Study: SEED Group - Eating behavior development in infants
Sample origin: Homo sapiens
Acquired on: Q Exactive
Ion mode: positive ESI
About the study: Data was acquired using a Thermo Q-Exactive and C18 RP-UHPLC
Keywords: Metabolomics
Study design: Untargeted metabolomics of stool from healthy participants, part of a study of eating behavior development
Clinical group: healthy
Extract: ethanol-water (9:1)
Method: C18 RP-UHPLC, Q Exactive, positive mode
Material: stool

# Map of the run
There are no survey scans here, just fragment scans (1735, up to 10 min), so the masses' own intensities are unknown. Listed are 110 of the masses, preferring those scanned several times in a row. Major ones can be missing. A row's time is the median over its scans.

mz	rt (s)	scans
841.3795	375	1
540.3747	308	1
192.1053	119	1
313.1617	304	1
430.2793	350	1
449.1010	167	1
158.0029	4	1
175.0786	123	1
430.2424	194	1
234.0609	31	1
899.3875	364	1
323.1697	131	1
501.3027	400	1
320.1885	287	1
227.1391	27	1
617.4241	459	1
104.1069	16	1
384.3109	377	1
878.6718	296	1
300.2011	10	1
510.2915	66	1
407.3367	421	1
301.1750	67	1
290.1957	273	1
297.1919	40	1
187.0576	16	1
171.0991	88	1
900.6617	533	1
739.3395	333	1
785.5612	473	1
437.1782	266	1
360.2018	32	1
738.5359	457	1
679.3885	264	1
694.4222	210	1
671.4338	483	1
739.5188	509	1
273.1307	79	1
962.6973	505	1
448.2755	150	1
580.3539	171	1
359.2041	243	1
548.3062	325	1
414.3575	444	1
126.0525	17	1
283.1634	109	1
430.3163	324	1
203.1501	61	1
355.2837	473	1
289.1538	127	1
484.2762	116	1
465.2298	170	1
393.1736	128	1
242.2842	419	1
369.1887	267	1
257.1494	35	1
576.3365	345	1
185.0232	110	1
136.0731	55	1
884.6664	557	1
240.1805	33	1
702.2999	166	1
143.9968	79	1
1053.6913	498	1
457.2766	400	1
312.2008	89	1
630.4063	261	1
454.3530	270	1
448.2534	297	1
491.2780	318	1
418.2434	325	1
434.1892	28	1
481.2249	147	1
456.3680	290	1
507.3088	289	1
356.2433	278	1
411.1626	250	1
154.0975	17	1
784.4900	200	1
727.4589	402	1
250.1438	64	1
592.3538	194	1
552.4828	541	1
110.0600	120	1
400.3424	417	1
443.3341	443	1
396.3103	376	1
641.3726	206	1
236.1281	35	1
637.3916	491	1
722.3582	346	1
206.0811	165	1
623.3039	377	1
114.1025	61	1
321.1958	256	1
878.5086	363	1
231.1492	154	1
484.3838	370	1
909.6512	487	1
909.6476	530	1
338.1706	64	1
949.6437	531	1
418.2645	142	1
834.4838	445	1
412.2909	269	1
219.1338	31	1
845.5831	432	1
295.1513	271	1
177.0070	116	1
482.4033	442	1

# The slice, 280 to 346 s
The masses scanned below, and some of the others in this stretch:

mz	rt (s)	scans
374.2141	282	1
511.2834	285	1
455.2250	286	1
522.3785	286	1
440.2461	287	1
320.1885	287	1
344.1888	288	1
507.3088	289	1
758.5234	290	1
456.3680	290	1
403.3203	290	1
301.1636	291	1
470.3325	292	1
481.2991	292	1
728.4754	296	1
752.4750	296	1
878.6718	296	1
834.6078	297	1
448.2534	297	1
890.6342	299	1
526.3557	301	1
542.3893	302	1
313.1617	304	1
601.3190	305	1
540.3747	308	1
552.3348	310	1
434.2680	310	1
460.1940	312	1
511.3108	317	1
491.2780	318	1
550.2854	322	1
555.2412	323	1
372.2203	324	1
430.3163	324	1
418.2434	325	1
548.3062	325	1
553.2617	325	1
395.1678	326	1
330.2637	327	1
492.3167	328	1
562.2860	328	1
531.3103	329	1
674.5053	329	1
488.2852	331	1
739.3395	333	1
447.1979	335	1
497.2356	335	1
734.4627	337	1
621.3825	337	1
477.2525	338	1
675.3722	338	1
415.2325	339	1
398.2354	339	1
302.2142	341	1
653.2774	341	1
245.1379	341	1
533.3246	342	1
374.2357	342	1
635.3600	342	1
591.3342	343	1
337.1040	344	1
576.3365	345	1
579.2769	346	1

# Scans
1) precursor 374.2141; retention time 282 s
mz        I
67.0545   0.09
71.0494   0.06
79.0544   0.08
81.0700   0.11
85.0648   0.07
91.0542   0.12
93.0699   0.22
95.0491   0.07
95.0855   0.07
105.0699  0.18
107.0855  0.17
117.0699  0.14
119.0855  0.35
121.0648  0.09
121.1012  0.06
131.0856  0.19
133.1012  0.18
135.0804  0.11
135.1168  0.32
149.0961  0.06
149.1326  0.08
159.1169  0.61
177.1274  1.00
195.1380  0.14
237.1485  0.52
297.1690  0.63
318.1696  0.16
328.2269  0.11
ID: Small ions: 159.1169 C12H15+, 149.1326 C11H17+, 149.0961 C10H13O+, 135.1168 C10H15+, 135.0804 C9H11O+, 131.0856 C10H11+, 121.1012 C9H13+, 121.0648 C8H9O+, 119.0855 C9H11+, 117.0699 C9H9+, 107.0855 C8H11+, 105.0699 C8H9+, 95.0855 C7H11+, 95.0491 C6H7O+, 93.0699 C7H9+, 91.0542 C7H7+, 85.0648 C5H9O+, 81.0700 C6H9+, 79.0544 C6H7+, 71.0494 C4H7O+, 67.0545 C5H7+.

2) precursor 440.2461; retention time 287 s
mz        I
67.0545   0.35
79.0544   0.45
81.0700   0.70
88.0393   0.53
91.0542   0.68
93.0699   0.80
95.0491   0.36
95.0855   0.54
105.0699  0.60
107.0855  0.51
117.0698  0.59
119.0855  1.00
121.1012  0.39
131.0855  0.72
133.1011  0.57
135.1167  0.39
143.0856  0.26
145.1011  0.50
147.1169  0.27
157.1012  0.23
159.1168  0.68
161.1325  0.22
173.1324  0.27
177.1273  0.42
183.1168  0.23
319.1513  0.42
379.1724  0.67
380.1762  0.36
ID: [M+H]+ of C23H37NO5S; a weak lead is LTE4, CCCCCC=CCC=CC=CC=CC(SCC(N)C(=O)O)C(O)CCCC(=O)O or something close to it. (p = 0.58).
Peak formulas, by exact mass: 67.0545: C5H7+; 79.0544: C6H7+; 81.0700: C6H9+; 88.0393: C3H6NO2+; 91.0542: C7H7+; 93.0699: C7H9+; 95.0491: C6H7O+; 95.0855: C7H11+; 105.0699: C8H9+; 107.0855: C8H11+; 117.0698: C9H9+; 119.0855: C9H11+; 121.1012: C9H13+; 131.0855: C10H11+; 135.1167: C10H15+; 143.0856: C11H11+; 145.1011: C11H13+; 147.1169: C11H15+; 157.1012: C12H13+; 159.1168: C12H15+; 161.1325: C12H17+; 173.1324: C13H17+; 177.1273: C12H17O+; 183.1168: C14H15+

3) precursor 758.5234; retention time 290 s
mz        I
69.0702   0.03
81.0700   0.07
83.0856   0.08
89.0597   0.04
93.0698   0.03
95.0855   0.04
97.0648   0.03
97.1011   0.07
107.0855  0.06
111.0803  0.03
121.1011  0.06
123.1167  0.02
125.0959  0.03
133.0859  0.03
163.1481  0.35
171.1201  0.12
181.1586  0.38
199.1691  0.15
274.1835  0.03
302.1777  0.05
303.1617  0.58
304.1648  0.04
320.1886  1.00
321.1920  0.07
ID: Small ions: 163.1481 C12H19+, 121.1011 C9H13+, 107.0855 C8H11+, 97.1011 C7H13+, 83.0856 C6H11+, 81.0700 C6H9+.

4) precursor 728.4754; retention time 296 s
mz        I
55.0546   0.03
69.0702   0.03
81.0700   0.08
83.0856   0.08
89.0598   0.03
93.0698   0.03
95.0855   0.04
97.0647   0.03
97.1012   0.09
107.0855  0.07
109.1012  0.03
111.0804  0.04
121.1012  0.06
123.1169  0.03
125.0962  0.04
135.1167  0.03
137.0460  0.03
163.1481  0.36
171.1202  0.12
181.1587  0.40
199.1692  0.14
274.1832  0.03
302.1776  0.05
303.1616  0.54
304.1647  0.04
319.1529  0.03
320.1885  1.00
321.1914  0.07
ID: Ranked ion formulas (unconfirmed): C39H70NO9S+ 0.58. The first would be C39H69NO9S as [M+H]+. Under C39H70NO9S+: fragment formulas: 320.1885 C15H30NO4S+, 303.1616 C15H27O4S+, 302.1776 C15H28NO3S+, 199.1692 C12H23O2+, 181.1587 C12H21O+, 171.1202 C10H19S+, 163.1481 C12H19+, 125.0962 C8H13O+, 121.1012 C9H13+, 111.0804 C7H11O+, 107.0855 C8H11+, 97.1012 C7H13+, 95.0855 C7H11+, 83.0856 C6H11+, 81.0700 C6H9+.

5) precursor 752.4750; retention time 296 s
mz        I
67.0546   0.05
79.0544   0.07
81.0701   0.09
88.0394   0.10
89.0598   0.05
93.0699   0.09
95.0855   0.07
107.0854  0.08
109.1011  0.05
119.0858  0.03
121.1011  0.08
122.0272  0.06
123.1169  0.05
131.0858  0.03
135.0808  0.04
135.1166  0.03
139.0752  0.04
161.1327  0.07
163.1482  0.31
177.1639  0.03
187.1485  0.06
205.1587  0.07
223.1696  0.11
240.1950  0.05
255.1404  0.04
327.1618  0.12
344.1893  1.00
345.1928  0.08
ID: Small ions: 163.1482 C12H19+, 161.1327 C12H17+, 123.1169 C9H15+, 121.1011 C9H13+, 107.0854 C8H11+, 95.0855 C7H11+, 93.0699 C7H9+, 89.0598 C4H9O2+, 88.0394 C3H6NO2+, 81.0701 C6H9+, 79.0544 C6H7+.

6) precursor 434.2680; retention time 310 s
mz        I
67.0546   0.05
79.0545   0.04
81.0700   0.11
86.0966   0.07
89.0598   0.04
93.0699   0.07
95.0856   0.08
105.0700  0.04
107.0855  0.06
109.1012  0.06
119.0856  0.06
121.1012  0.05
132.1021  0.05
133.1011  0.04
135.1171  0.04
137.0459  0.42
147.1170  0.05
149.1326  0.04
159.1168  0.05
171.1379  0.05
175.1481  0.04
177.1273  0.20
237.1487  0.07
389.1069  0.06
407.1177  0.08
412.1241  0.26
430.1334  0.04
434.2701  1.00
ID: Small ions: 159.1168 C12H15+, 149.1326 C11H17+, 147.1170 C11H15+, 135.1171 C10H15+, 132.1021 C6H14NO2+, 121.1012 C9H13+, 119.0856 C9H11+, 109.1012 C8H13+, 107.0855 C8H11+, 105.0700 C8H9+, 95.0856 C7H11+, 93.0699 C7H9+, 89.0598 C4H9O2+, 86.0966 C5H12N+, 81.0700 C6H9+, 79.0545 C6H7+, 67.0546 C5H7+.

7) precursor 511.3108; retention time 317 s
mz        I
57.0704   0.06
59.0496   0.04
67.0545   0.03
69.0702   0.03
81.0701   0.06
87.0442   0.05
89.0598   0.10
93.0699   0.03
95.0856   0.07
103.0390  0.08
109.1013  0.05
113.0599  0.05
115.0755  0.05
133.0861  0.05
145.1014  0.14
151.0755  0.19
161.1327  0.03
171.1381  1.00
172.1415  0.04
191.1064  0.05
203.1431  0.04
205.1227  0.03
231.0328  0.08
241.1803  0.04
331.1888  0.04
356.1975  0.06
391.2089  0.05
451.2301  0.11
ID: Ion C24H47O11+, likely [M+H]+ of C24H46O11; structure open. (p = 0.76).
Ranked candidates for C24H46O11 [M+H]+: 15% CCCCC(CC)C(=O)OCCOCCOCCOCCOCCOCCOCCOCC(=O)O; 12% CCCCCCCC(=O)OCCOCCOCCOCCOCCOCCOCCOCC(=O)O; 73% none of these
Peak formulas, by exact mass: 57.0704: C4H9+; 81.0701: C6H9+; 87.0442: C4H7O2+; 89.0598: C4H9O2+; 95.0856: C7H11+; 103.0390: C4H7O3+; 109.1013: C8H13+; 113.0599: C6H9O2+; 115.0755: C6H11O2+; 145.1014: C11H13+; 151.0755: C9H11O2+; 171.1381: C10H19O2+; 191.1064: C12H15O2+

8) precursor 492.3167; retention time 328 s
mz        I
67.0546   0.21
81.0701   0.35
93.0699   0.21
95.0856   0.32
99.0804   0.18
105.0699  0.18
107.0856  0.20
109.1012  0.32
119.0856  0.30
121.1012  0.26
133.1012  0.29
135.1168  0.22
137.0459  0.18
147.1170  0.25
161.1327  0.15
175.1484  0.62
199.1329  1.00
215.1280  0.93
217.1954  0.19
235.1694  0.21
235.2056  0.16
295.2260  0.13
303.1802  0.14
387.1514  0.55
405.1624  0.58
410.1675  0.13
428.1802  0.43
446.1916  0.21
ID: Ion C24H46NO9+, likely [M+NH4]+ of C24H42O9; structure open. A better scan would help confirm this. (p = 0.85).
Ranked candidates for C24H42O9 [M+NH4]+: 7% CCCCCCC(CC=CCCCCCCCC(=O)O)OC1OC(C(=O)O)C(O)C(O)C1O (in silico); 3% CCCCCCCCC=CC(CCCCCCC(=O)O)OC1OC(C(=O)O)C(O)C(O)C1O (in silico); 90% none of these
Peak formulas, by exact mass: 67.0546: C5H7+; 81.0701: C6H9+; 93.0699: C7H9+; 95.0856: C7H11+; 99.0804: C6H11O+; 105.0699: C8H9+; 107.0856: C8H11+; 109.1012: C8H13+; 119.0856: C9H11+; 121.1012: C9H13+; 135.1168: C10H15+; 147.1170: C11H15+; 161.1327: C12H17+; 175.1484: C13H19+; 199.1329: C11H19O3+; 215.1280: C11H19O4+; 217.1954: C16H25+; 235.1694: C15H23O2+; 235.2056: C16H27O+; 295.2260: C18H31O3+; 303.1802: C15H27O6+

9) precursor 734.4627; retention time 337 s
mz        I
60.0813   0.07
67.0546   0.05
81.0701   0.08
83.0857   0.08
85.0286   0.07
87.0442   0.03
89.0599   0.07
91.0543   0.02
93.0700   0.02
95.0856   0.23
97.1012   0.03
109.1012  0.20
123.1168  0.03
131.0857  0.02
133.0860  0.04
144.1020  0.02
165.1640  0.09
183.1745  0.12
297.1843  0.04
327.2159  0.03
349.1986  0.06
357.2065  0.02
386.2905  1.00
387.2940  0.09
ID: Small ions: 165.1640 C12H21+, 109.1012 C8H13+, 95.0856 C7H11+, 89.0599 C4H9O2+, 85.0286 C4H5O2+, 83.0857 C6H11+, 81.0701 C6H9+, 60.0813 C3H10N+. Ranked ion formulas (unconfirmed): C44H64NO8+ 0.26.

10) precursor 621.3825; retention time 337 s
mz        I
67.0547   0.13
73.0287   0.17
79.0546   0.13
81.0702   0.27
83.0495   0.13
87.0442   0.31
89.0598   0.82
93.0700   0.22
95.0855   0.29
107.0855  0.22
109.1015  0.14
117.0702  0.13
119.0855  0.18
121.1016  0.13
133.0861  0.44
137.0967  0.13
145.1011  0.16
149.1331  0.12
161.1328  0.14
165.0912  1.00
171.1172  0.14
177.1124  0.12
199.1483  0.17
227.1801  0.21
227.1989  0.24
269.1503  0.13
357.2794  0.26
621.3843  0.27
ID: [M+Na]+ of C29H58O12; best candidate, uncertain: CCCCCCCCC(=O)OCCOCCOCCOCCOCCOCCOCCOCCOCCOCCO. This ion alone may not settle the call. (p = 0.53).
Peak formulas, by exact mass: 67.0547: C5H7+; 73.0287: C3H5O2+; 79.0546: C6H7+; 81.0702: C6H9+; 83.0495: C5H7O+; 87.0442: C4H7O2+; 89.0598: C4H9O2+; 93.0700: C7H9+; 95.0855: C7H11+; 107.0855: C8H11+; 109.1015: C8H13+; 117.0702: C9H9+; 119.0855: C9H11+; 121.1016: C9H13+; 137.0967: C9H13O+; 145.1011: C11H13+; 149.1331: C11H17+; 161.1328: C12H17+; 165.0912: C10H13O2+; 171.1172: C13H15+; 177.1124: C8H17O4+; 199.1483: C15H19+; 227.1801: C17H23+; 621.3843: C29H58NaO12+ precursor

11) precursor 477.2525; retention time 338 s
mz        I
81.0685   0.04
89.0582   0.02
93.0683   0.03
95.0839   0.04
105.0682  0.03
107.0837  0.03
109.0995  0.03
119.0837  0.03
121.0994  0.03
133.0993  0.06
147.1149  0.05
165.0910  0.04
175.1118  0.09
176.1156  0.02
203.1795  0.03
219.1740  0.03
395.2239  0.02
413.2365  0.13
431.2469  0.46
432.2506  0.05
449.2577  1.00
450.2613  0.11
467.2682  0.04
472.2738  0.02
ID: Mass differences fit CO to 449.2577, CH2O2 to 431.2469, CH2O2 + H2O to 413.2365.

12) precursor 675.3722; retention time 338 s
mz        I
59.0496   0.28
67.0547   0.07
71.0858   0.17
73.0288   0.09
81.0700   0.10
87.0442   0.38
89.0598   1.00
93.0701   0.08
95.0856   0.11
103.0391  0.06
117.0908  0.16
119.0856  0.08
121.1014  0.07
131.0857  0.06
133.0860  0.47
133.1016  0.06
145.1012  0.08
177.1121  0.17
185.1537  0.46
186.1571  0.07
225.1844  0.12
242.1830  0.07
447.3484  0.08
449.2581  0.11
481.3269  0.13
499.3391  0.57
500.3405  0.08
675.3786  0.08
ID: Tentative composition C35H56NaO11+. (p = 0.60).
Peak formulas, by exact mass: 59.0496: C3H7O+; 67.0547: C5H7+; 71.0858: C5H11+; 73.0288: C3H5O2+; 81.0700: C6H9+; 87.0442: C4H7O2+; 89.0598: C4H9O2+; 93.0701: C7H9+; 95.0856: C7H11+; 103.0391: C4H7O3+; 117.0908: C6H13O2+; 119.0856: C9H11+; 121.1014: C9H13+; 131.0857: C10H11+; 145.1012: C11H13+; 177.1121: C8H17O4+; 185.1537: C11H21O2+; 225.1844: C14H25O2+; 447.3484: C28H47O4+; 481.3269: C29H46NaO4+; 499.3391: C29H48NaO5+; 675.3786: C35H56NaO11+ precursor

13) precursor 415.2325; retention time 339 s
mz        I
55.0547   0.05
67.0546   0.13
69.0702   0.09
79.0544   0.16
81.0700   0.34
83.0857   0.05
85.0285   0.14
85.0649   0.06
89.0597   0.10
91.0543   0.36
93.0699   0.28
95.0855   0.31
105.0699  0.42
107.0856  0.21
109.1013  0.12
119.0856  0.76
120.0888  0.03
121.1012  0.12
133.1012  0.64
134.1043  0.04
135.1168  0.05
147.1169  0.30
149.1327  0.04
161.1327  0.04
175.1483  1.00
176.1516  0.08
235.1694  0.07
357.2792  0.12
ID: Ion C21H35O8+, likely [M+H]+ of C21H34O8; structure open. (p = 0.87).
Ranked candidates for C21H34O8 [M+H]+: 11% CC(=O)OC(C)C=CC1=C(C)CC(OC2OC(CO)C(O)C(O)C2O)CC1(C)C (in silico); 89% none of these
Peak formulas, by exact mass: 55.0547: C4H7+; 67.0546: C5H7+; 69.0702: C5H9+; 79.0544: C6H7+; 81.0700: C6H9+; 83.0857: C6H11+; 85.0285: C4H5O2+; 85.0649: C5H9O+; 89.0597: C4H9O2+; 91.0543: C7H7+; 93.0699: C7H9+; 95.0855: C7H11+; 105.0699: C8H9+; 107.0856: C8H11+; 109.1013: C8H13+; 119.0856: C9H11+; 121.1012: C9H13+; 135.1168: C10H15+; 147.1169: C11H15+; 175.1483: C13H19+; 235.1694: C15H23O2+

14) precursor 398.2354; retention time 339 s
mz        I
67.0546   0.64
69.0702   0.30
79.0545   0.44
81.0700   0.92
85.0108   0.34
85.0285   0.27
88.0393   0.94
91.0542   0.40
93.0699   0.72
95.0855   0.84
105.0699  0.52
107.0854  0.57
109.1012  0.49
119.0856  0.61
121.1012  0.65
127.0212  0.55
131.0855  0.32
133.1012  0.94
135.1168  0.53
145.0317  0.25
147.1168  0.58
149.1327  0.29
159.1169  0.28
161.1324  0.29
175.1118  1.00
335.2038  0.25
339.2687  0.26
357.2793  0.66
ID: Ion C21H36NO4S+, likely [M+H]+ of C21H35NO4S; structure open. (p = 0.77).
Peak formulas, by exact mass: 67.0546: C5H7+; 69.0702: C5H9+; 79.0545: C6H7+; 81.0700: C6H9+; 85.0108: C4H5S+; 85.0285: C4H5O2+; 88.0393: C3H6NO2+; 91.0542: C7H7+; 93.0699: C7H9+; 95.0855: C7H11+; 105.0699: C8H9+; 107.0854: C8H11+; 109.1012: C8H13+; 119.0856: C9H11+; 121.1012: C9H13+; 127.0212: C6H7OS+; 131.0855: C10H11+; 135.1168: C10H15+; 145.0317: C6H9O2S+; 147.1168: C11H15+; 149.1327: C11H17+; 159.1169: C12H15+; 161.1324: C12H17+; 175.1118: C12H15O+; 335.2038: C20H31O2S+ (CH5NO2 lost)

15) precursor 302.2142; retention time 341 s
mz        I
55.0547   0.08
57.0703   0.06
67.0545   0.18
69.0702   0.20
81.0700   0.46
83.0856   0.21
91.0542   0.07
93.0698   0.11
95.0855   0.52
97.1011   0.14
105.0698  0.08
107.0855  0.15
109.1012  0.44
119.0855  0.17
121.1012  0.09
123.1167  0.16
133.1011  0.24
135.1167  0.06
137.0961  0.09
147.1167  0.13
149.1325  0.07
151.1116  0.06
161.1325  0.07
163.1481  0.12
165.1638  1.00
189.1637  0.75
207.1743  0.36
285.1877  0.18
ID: Tentative composition C16H32NO2S+. (p = 0.81).
Peak formulas, by exact mass: 55.0547: C4H7+; 57.0703: C4H9+; 67.0545: C5H7+; 69.0702: C5H9+; 81.0700: C6H9+; 83.0856: C6H11+; 91.0542: C7H7+; 93.0698: C7H9+; 95.0855: C7H11+; 97.1011: C7H13+; 105.0698: C8H9+; 107.0855: C8H11+; 109.1012: C8H13+; 119.0855: C9H11+; 121.1012: C9H13+; 123.1167: C9H15+; 135.1167: C10H15+; 137.0961: C9H13O+; 147.1167: C11H15+; 149.1325: C11H17+; 151.1116: C10H15O+; 161.1325: C12H17+; 163.1481: C12H19+; 165.1638: C12H21+; 189.1637: C14H21+; 207.1743: C14H23O+; 285.1877: C16H29O2S+ (NH3 lost)

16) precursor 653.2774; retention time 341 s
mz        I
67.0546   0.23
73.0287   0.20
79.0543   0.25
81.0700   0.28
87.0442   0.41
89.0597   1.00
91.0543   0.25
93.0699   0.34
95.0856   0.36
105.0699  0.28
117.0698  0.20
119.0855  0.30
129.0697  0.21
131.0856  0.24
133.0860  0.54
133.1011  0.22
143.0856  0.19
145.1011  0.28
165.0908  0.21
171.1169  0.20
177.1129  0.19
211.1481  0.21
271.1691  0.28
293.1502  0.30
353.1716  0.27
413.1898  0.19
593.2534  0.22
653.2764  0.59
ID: Small ions: 171.1169 C13H15+, 145.1011 C11H13+, 143.0856 C11H11+, 131.0856 C10H11+, 129.0697 C10H9+, 119.0855 C9H11+, 117.0698 C9H9+, 105.0699 C8H9+, 95.0856 C7H11+, 93.0699 C7H9+, 91.0543 C7H7+, 89.0597 C4H9O2+, 87.0442 C4H7O2+, 81.0700 C6H9+, 79.0543 C6H7+, 73.0287 C3H5O2+, 67.0546 C5H7+. Ranked ion formulas (unconfirmed): C27H45N2O16+ 0.23.

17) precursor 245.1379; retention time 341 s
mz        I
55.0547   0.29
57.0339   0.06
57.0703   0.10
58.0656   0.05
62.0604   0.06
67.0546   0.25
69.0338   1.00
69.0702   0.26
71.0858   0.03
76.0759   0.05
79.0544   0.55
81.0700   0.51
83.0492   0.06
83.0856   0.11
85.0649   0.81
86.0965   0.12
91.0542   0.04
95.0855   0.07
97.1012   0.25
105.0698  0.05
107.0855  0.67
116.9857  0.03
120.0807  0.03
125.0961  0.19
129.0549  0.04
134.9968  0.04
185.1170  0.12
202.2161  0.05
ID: Mass differences fit C2H4O2 to 185.1170, C6H10O5 to 83.0856. Small ions: 125.0961 C8H13O+, 107.0855 C8H11+, 97.1012 C7H13+, 95.0855 C7H11+, 86.0965 C5H12N+, 85.0649 C5H9O+, 83.0856 C6H11+, 83.0492 C5H7O+, 81.0700 C6H9+, 79.0544 C6H7+, 69.0702 C5H9+, 69.0338 C4H5O+, 67.0546 C5H7+, 62.0604 C2H8NO+, 57.0703 C4H9+, 57.0339 C3H5O+, 55.0547 C4H7+.

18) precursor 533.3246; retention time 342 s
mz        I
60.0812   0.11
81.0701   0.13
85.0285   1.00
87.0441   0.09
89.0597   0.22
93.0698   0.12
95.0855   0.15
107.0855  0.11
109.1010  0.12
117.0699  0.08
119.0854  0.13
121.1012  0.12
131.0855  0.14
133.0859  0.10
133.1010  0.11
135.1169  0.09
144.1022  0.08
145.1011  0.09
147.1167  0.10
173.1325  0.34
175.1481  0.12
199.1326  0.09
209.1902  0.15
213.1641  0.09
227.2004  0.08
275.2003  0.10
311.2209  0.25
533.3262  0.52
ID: Tentative composition C26H49N2O7S+. A better scan would help confirm this. (p = 0.70).
Peak formulas, by exact mass: 60.0812: C3H10N+; 81.0701: C6H9+; 85.0285: C4H5O2+; 87.0441: C4H7O2+; 93.0698: C7H9+; 95.0855: C7H11+; 107.0855: C8H11+; 109.1010: C8H13+; 117.0699: C9H9+; 119.0854: C9H11+; 121.1012: C9H13+; 131.0855: C10H11+; 135.1169: C10H15+; 144.1022: C7H14NO2+; 145.1011: C11H13+; 147.1167: C11H15+; 173.1325: C13H17+; 175.1481: C13H19+; 199.1326: C11H19O3+; 209.1902: C14H25O+; 213.1641: C16H21+; 227.2004: C14H27O2+; 275.2003: C18H27O2+; 311.2209: C18H31O4+; 533.3262: C26H49N2O7S+ precursor

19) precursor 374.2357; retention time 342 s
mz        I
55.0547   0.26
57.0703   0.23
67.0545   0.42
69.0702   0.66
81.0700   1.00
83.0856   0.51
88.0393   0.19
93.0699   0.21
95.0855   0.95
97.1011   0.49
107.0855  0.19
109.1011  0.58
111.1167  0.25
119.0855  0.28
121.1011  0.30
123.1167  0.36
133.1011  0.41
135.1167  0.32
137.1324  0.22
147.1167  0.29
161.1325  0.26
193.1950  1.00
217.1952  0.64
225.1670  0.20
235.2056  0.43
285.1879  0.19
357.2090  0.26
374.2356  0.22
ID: Ion C19H36NO4S+, likely [M+H]+ of C19H35NO4S; structure open. (p = 0.82).
Ranked candidates for C19H35NO4S [M+H]+: 10% CCCCCCC=CCCCCCC(CC(=O)O)SCC(N)C(=O)O (in silico); 90% none of these
Peak formulas, by exact mass: 55.0547: C4H7+; 57.0703: C4H9+; 67.0545: C5H7+; 69.0702: C5H9+; 81.0700: C6H9+; 83.0856: C6H11+; 88.0393: C3H6NO2+; 93.0699: C7H9+; 95.0855: C7H11+; 97.1011: C7H13+; 107.0855: C8H11+; 109.1011: C8H13+; 111.1167: C8H15+; 119.0855: C9H11+; 121.1011: C9H13+; 123.1167: C9H15+; 135.1167: C10H15+; 137.1324: C10H17+; 147.1167: C11H15+; 161.1325: C12H17+; 193.1950: C14H25+; 217.1952: C16H25+; 225.1670: C14H25S+; 235.2056: C16H27O+; 285.1879: C16H29O2S+ (C3H7NO2 lost); 357.2090: C19H33O4S+ (NH3 lost); 374.2356: C19H36NO4S+ precursor

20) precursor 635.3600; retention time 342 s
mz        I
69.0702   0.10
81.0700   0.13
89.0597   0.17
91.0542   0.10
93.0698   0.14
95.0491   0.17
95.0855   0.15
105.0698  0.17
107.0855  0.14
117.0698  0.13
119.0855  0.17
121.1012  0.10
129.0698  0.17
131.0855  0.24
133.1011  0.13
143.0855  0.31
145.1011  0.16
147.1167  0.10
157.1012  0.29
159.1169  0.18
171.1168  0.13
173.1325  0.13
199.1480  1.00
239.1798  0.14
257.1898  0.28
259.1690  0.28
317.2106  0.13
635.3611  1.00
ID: Ion C29H56NaO13+, likely [M+Na]+ of C29H56O13; structure open. This ion alone may not settle the call. (p = 0.83).
Peak formulas, by exact mass: 69.0702: C5H9+; 81.0700: C6H9+; 89.0597: C4H9O2+; 91.0542: C7H7+; 93.0698: C7H9+; 95.0491: C6H7O+; 95.0855: C7H11+; 105.0698: C8H9+; 107.0855: C8H11+; 117.0698: C9H9+; 119.0855: C9H11+; 121.1012: C9H13+; 129.0698: C10H9+; 131.0855: C10H11+; 143.0855: C11H11+; 145.1011: C11H13+; 147.1167: C11H15+; 157.1012: C12H13+; 159.1169: C12H15+; 171.1168: C13H15+; 173.1325: C13H17+; 199.1480: C15H19+; 239.1798: C18H23+; 257.1898: C18H25O+; 259.1690: C17H23O2+; 317.2106: C20H29O3+; 635.3611: C29H56NaO13+ precursor

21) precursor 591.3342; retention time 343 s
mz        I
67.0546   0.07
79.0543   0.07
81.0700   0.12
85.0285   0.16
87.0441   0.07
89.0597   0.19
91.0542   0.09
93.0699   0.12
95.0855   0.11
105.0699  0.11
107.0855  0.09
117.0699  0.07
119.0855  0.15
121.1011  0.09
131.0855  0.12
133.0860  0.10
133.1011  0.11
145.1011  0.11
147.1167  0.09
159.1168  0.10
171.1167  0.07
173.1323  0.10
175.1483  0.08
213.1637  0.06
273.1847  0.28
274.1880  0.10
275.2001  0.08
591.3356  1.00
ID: Ion C27H52NaO12+, likely [M+Na]+ of C27H52O12; structure open. This ion alone may not settle the call. (p = 0.84).
Peak formulas, by exact mass: 67.0546: C5H7+; 79.0543: C6H7+; 81.0700: C6H9+; 85.0285: C4H5O2+; 87.0441: C4H7O2+; 89.0597: C4H9O2+; 91.0542: C7H7+; 93.0699: C7H9+; 95.0855: C7H11+; 105.0699: C8H9+; 107.0855: C8H11+; 117.0699: C9H9+; 119.0855: C9H11+; 121.1011: C9H13+; 131.0855: C10H11+; 145.1011: C11H13+; 147.1167: C11H15+; 159.1168: C12H15+; 171.1167: C13H15+; 173.1323: C13H17+; 175.1483: C13H19+; 213.1637: C16H21+; 273.1847: C18H25O2+; 275.2001: C18H27O2+; 591.3356: C27H52NaO12+ precursor

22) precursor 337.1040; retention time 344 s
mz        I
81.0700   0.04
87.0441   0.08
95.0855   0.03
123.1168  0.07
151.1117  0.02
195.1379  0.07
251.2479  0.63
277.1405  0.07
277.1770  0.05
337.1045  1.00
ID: Ion formula C18H18NaO5+; adduct and structure open. This ion alone may not settle the call.

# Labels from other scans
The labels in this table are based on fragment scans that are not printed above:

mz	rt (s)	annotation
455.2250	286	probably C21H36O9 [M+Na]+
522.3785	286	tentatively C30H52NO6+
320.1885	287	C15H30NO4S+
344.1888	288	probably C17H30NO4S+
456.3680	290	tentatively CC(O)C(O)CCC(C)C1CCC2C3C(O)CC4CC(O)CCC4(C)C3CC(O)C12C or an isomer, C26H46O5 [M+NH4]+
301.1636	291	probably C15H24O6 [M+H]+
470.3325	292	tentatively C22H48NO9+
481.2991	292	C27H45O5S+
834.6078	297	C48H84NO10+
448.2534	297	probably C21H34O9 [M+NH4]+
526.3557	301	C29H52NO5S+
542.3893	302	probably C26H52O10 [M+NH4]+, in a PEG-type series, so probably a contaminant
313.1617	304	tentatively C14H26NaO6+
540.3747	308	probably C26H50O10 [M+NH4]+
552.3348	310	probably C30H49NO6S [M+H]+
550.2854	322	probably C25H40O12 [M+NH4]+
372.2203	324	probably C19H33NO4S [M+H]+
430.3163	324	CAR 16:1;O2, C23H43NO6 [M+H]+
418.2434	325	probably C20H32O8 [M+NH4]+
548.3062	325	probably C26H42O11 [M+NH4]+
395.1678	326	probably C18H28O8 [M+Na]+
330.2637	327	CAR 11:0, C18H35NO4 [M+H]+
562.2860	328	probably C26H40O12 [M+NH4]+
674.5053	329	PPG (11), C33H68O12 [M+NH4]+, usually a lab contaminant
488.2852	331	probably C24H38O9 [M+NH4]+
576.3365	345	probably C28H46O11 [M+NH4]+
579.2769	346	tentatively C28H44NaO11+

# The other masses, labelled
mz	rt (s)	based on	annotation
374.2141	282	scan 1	unassigned
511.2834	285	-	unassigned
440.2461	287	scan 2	tentatively LTE4 or an isomer, C23H37NO5S [M+H]+
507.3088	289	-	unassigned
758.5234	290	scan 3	unassigned
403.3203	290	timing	probably [M+H-2H2O]+ of the molecule that gives 456.3680 (C26H46O5)
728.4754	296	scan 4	unassigned
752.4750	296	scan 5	unassigned
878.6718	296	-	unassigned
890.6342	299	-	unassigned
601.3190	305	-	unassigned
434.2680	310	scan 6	unassigned
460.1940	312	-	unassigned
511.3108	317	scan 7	probably C24H46O11 [M+H]+
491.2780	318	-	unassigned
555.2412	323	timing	probably [M+Na]+ of the molecule that gives 550.2854 (C25H40O12)
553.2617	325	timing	probably [M+Na]+ of the molecule that gives 548.3062 (C26H42O11)
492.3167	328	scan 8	probably C24H42O9 [M+NH4]+
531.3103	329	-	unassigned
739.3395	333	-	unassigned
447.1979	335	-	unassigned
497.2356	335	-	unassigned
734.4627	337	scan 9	unassigned
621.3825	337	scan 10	tentatively CCCCCCCCC(=O)OCCOCCOCCOCCOCCOCCOCCOCCOCCOCCO, C29H58O12 [M+Na]+, usually a lab contaminant
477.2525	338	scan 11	unassigned
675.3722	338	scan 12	tentatively C35H56NaO11+
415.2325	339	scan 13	probably C21H34O8 [M+H]+
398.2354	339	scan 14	probably C21H35NO4S [M+H]+
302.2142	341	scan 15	tentatively C16H32NO2S+
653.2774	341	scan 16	unassigned
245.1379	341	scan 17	unassigned
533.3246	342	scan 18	tentatively C26H49N2O7S+
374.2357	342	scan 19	probably C19H35NO4S [M+H]+
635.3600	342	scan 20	probably C29H56O13 [M+Na]+
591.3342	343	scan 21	probably C27H52O12 [M+Na]+
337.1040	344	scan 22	probably C18H18NaO5+

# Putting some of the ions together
- At 290 s, 2 masses probably come from one molecule, tentatively CC(O)C(O)CCC(C)C1CCC2C3C(O)CC4CC(O)CCC4(C)C3CC(O)C12C or an isomer (C26H46O5): 456.3680 [M+NH4]+ and 403.3203 [M+H-2H2O]+.
- At 322 s, 2 masses probably come from one molecule, C25H40O12: 550.2854 [M+NH4]+ and 555.2412 [M+Na]+.
- At 325 s, 2 masses probably come from one molecule, C26H42O11: 548.3062 [M+NH4]+ and 553.2617 [M+Na]+.